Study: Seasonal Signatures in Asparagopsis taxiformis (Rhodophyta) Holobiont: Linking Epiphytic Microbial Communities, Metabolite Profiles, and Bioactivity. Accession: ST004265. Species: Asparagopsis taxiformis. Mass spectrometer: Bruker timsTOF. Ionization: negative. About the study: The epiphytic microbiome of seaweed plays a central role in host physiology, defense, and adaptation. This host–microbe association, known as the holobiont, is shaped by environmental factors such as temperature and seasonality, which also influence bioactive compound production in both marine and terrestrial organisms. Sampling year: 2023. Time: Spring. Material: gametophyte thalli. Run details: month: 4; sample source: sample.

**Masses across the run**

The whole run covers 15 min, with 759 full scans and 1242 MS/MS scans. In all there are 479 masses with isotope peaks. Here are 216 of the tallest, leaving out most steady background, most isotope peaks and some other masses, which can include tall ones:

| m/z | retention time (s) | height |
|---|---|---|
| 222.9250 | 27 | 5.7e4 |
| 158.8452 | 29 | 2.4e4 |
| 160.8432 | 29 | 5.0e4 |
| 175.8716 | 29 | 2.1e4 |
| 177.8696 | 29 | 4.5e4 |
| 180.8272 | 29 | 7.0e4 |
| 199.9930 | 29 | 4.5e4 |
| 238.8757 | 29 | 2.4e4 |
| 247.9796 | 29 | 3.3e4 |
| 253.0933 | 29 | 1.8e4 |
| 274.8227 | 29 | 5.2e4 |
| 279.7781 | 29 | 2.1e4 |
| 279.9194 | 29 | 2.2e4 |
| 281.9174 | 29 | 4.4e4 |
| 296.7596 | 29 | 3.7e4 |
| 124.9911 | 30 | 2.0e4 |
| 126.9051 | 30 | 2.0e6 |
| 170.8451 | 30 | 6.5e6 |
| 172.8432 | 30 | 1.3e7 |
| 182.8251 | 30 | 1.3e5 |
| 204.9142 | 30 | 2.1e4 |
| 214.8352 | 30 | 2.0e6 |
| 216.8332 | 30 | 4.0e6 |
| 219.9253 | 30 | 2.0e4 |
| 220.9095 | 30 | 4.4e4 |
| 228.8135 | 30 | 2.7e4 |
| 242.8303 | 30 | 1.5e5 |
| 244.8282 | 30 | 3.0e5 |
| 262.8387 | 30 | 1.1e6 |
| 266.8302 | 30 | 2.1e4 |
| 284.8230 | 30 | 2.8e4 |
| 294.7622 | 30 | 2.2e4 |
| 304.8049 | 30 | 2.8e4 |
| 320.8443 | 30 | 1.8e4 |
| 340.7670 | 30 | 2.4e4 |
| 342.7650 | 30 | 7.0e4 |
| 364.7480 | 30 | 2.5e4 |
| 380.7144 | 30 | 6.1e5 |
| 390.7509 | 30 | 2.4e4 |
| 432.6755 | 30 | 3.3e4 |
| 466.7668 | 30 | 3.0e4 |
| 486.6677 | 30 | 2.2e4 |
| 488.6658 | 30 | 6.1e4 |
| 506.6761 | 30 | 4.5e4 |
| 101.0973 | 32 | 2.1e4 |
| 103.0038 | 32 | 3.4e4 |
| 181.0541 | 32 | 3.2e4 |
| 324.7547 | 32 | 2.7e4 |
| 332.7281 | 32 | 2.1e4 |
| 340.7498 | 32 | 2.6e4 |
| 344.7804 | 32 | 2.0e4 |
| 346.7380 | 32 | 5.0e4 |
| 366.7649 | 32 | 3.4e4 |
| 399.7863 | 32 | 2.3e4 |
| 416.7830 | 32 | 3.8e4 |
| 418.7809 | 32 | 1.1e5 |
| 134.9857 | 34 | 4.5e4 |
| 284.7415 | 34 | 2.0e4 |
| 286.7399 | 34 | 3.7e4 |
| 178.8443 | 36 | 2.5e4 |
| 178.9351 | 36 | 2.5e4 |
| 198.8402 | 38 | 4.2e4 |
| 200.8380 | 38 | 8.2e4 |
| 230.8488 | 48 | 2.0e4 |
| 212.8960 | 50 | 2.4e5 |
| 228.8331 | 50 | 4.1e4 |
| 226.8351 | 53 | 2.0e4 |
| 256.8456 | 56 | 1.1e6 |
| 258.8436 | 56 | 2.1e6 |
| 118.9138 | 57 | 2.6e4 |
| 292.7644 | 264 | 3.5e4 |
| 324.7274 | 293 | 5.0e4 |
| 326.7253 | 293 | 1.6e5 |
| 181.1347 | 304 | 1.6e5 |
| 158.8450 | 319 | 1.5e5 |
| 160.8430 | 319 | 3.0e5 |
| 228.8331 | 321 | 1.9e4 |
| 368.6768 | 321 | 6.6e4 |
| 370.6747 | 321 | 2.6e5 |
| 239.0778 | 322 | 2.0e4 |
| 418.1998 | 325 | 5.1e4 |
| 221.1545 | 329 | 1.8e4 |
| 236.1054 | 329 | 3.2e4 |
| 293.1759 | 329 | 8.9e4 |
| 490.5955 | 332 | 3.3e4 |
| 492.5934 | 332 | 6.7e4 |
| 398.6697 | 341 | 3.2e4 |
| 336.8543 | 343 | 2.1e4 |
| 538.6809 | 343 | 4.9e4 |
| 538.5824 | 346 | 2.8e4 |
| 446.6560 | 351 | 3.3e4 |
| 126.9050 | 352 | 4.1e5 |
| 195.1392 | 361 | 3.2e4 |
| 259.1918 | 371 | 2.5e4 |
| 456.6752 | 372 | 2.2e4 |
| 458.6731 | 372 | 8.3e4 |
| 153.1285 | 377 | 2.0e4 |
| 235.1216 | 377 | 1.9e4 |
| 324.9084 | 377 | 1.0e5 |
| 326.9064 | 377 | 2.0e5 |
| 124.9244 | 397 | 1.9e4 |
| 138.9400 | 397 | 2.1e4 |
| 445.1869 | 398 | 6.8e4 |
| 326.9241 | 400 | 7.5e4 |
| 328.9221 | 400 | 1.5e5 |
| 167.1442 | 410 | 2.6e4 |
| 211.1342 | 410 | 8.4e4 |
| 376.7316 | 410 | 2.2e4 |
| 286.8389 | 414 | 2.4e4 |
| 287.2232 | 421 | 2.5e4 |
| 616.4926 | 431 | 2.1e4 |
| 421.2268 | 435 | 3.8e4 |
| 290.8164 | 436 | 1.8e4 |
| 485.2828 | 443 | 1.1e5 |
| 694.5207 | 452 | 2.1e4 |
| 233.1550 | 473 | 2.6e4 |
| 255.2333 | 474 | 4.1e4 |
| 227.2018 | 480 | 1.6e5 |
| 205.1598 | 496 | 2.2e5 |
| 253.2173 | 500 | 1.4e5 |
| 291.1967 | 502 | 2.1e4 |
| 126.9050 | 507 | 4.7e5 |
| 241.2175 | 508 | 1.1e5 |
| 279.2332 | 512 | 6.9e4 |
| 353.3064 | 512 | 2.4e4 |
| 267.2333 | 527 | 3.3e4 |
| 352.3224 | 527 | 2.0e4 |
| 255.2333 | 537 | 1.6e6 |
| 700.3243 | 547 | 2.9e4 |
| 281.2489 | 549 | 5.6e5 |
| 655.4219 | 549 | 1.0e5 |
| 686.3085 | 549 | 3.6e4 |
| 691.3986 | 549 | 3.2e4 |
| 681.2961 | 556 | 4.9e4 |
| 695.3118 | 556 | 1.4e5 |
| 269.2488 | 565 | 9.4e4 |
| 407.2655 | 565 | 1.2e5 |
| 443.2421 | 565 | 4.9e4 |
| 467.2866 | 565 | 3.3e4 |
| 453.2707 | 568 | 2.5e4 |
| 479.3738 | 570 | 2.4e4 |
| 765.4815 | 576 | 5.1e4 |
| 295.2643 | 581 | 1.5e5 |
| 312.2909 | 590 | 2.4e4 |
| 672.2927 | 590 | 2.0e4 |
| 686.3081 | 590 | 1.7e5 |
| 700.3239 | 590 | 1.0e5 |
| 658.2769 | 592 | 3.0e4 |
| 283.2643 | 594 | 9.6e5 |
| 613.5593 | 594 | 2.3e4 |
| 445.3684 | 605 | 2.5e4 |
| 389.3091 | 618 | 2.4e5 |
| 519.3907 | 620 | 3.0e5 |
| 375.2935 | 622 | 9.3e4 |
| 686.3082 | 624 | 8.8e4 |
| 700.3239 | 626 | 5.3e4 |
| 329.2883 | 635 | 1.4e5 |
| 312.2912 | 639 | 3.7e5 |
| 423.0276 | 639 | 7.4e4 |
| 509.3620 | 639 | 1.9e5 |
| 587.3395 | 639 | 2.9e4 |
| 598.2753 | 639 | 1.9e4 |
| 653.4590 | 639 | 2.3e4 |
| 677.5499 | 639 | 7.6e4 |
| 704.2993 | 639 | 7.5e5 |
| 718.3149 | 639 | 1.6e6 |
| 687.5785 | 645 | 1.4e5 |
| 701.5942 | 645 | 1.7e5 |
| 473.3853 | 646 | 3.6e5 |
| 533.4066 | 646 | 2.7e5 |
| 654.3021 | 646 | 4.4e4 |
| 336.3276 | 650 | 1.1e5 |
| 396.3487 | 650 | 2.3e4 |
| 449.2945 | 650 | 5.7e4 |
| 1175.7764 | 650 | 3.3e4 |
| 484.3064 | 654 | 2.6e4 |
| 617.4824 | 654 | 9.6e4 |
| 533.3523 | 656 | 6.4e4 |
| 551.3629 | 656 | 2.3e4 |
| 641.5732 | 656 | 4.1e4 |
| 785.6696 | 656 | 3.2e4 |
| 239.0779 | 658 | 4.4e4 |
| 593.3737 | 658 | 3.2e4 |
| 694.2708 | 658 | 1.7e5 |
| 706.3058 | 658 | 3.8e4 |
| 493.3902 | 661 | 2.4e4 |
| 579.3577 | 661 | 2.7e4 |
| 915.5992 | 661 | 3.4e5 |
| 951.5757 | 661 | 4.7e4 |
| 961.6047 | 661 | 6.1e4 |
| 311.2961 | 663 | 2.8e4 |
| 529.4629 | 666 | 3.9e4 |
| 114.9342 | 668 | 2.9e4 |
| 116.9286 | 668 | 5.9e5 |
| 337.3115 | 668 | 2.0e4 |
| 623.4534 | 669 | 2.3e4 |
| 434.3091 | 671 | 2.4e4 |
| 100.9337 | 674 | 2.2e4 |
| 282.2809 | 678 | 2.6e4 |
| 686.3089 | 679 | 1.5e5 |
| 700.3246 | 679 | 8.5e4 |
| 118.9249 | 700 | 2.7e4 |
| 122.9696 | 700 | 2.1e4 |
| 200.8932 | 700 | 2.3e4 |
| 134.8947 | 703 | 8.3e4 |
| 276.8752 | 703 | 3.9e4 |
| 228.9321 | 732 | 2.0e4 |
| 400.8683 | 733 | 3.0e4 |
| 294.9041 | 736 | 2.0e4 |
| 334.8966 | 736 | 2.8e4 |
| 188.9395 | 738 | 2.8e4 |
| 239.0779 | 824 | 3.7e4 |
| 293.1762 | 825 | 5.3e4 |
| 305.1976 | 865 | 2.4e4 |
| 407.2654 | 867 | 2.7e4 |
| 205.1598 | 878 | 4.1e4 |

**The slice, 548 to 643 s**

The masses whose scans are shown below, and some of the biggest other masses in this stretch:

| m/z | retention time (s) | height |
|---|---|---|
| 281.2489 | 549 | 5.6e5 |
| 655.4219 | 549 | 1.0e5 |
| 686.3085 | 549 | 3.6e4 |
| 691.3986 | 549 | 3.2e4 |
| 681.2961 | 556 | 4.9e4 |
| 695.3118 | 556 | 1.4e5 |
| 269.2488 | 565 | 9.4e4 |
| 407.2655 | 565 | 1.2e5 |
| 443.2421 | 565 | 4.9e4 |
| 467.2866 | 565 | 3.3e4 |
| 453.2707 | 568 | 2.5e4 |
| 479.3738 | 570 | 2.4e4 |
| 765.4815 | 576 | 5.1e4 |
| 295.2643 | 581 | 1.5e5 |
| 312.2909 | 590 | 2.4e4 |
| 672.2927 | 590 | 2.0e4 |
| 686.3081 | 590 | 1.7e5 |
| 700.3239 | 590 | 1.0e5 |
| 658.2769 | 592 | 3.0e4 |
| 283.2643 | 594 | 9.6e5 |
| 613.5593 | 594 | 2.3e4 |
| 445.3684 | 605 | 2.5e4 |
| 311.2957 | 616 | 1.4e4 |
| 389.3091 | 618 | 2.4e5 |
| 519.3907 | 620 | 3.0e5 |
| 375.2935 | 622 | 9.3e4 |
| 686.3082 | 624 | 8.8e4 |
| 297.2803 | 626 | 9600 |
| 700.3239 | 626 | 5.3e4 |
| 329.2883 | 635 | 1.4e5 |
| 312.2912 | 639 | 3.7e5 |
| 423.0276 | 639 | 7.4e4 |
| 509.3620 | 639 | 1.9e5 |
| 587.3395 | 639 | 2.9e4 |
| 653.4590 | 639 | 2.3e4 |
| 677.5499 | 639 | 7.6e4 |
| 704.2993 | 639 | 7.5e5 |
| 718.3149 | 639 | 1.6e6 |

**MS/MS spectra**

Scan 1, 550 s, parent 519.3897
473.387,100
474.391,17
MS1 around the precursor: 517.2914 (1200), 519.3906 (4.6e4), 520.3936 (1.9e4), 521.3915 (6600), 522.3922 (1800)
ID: Ion formula C28H55O8-; adduct and structure open.
Annotated peaks: 473.387 C27H53O6- (loss of CH2O2)

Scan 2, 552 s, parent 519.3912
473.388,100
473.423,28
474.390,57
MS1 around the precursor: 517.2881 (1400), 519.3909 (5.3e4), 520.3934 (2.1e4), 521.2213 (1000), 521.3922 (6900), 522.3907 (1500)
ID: Ion formula C28H55O8-; adduct and structure open. This scan alone may not settle the call.

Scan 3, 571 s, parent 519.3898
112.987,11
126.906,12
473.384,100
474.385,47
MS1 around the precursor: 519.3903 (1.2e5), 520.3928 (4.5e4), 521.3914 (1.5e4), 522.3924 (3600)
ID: Ion formula C28H55O8-; adduct and structure open.
Annotated peaks: 473.384 C27H53O6- (loss of CH2O2)

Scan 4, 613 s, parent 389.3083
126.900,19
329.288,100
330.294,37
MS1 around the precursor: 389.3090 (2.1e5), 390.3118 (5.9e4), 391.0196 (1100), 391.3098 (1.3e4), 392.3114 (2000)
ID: Ion formula C25H41O3-; adduct and structure open. This scan alone may not settle the call.

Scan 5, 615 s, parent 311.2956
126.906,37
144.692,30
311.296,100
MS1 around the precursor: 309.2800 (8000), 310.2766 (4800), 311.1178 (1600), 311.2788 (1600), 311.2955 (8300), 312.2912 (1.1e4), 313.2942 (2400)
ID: Ion formula C20H39O2-; adduct and structure open. This scan alone may not settle the call.

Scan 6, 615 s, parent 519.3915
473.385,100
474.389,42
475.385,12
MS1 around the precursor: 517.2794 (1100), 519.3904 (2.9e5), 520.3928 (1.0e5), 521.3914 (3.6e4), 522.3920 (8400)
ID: Tentative composition C28H55O8-.
Annotated peaks: 473.385 C27H53O6- (loss of CH2O2)

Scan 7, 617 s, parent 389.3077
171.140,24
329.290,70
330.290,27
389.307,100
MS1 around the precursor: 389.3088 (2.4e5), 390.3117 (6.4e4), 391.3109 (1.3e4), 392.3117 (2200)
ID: Ion formula C25H41O3-; adduct and structure open. This scan alone may not settle the call.

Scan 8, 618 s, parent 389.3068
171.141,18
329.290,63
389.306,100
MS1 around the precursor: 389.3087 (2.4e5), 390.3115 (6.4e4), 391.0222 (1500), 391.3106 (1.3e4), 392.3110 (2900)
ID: Ion formula C25H41O3-; adduct and structure open. This scan alone may not settle the call.

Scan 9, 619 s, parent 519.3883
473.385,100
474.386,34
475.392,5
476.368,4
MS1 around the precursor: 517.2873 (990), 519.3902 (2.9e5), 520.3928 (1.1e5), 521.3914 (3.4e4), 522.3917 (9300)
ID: Ion formula C28H55O8-; adduct and structure open. This scan alone may not settle the call.
Annotated peaks: 473.385 C27H53O6- (loss of CH2O2)

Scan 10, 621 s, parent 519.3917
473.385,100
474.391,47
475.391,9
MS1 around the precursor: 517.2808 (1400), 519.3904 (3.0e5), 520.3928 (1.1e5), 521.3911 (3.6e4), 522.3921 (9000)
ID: Tentative composition C28H55O8-.
Annotated peaks: 473.385 C27H53O6- (loss of CH2O2)

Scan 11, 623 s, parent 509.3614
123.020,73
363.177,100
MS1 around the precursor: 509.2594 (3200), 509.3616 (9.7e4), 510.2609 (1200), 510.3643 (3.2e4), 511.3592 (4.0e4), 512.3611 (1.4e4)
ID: Tentative composition C27H54ClO6-. This ion alone may not settle the call. Much of the strong signal is not assigned to this ion.

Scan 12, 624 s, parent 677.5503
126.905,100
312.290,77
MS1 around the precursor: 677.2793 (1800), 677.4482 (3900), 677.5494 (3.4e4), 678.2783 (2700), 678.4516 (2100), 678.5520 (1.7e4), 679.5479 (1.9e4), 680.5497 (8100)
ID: Likely inorganic or metal-containing ion. This scan alone may not settle the call.

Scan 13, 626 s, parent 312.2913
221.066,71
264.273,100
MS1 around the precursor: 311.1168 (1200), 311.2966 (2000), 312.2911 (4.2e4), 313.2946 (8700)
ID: Ion formula C19H38NO2-; adduct and structure open. This scan alone may not settle the call. Much of the strong signal is not assigned to this ion.

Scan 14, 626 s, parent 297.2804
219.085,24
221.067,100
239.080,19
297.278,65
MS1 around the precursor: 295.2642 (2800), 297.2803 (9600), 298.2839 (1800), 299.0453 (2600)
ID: Tentative composition C19H37O2-. Much of the strong signal is not assigned to this ion.

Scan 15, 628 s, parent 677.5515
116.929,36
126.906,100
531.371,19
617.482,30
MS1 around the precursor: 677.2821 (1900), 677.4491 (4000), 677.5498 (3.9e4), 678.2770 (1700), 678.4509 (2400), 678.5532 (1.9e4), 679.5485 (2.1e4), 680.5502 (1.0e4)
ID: Likely inorganic or metal-containing ion.

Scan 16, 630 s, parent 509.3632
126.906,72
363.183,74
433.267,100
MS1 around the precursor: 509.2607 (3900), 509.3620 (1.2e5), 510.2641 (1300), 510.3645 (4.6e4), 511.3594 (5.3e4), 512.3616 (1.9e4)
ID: Tentative composition C33H49O4-. This scan alone may not settle the call. Much of the strong signal is not assigned to this ion.

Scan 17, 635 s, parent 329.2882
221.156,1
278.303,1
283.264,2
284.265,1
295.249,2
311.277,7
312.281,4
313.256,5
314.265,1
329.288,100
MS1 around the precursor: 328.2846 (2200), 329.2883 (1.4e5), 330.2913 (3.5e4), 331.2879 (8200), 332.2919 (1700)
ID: Tentative composition C19H38NO3-. What was isolated is the M+1 isotope of that ion.

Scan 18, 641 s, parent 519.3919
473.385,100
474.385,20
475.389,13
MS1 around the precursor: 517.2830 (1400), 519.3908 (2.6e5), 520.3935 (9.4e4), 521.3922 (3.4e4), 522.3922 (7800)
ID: Tentative composition C28H55O8-.
Annotated peaks: 473.385 C27H53O6- (loss of CH2O2)

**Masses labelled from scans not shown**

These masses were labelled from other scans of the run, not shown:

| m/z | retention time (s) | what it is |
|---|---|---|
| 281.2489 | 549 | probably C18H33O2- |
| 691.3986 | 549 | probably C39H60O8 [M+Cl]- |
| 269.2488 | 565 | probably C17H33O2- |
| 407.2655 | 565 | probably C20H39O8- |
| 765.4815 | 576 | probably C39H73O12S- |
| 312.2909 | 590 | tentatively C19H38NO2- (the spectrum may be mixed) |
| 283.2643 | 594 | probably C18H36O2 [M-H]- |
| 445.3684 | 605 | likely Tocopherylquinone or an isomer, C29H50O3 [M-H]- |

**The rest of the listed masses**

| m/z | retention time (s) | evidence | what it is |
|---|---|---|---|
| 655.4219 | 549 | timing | probably [M-H]- of the molecule that gives 691.3986 (C39H60O8) |
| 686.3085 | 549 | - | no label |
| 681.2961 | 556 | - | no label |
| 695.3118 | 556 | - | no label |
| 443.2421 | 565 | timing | probably [M+Cl]- of the molecule that gives 407.2655 (C20H40O8) |
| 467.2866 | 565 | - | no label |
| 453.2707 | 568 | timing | probably [M+HCOO]- of the molecule that gives 407.2655 (C20H40O8) |
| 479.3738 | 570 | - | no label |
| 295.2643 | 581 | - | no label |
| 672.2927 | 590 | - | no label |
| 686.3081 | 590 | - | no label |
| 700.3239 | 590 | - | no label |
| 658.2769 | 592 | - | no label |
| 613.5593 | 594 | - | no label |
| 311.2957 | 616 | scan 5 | probably C20H39O2- |
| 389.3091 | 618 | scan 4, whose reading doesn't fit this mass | no label |
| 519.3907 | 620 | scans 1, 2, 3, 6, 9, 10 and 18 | C28H55O8- |
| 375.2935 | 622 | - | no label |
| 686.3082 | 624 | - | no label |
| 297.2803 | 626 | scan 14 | tentatively C19H37O2- (the spectrum may be mixed) |
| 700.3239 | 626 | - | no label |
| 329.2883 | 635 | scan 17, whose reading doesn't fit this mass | no label |
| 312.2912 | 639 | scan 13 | probably C19H38NO2- (the spectrum may be mixed) |
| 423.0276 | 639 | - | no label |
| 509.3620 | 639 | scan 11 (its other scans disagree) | tentatively C27H54ClO6- (the spectrum may be mixed) |
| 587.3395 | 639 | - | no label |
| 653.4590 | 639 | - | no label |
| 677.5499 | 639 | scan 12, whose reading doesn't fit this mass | no label |
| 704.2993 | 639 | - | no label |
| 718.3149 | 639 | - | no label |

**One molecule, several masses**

- At 549 s, 2 masses probably come from one molecule, C39H60O8: 691.3986 [M+Cl]- and 655.4219 [M-H]-.
- At 565 s, 3 masses probably come from one molecule, C20H40O8: 407.2655 [M-H]-, 453.2707 [M+HCOO]- and 443.2421 [M+Cl]-.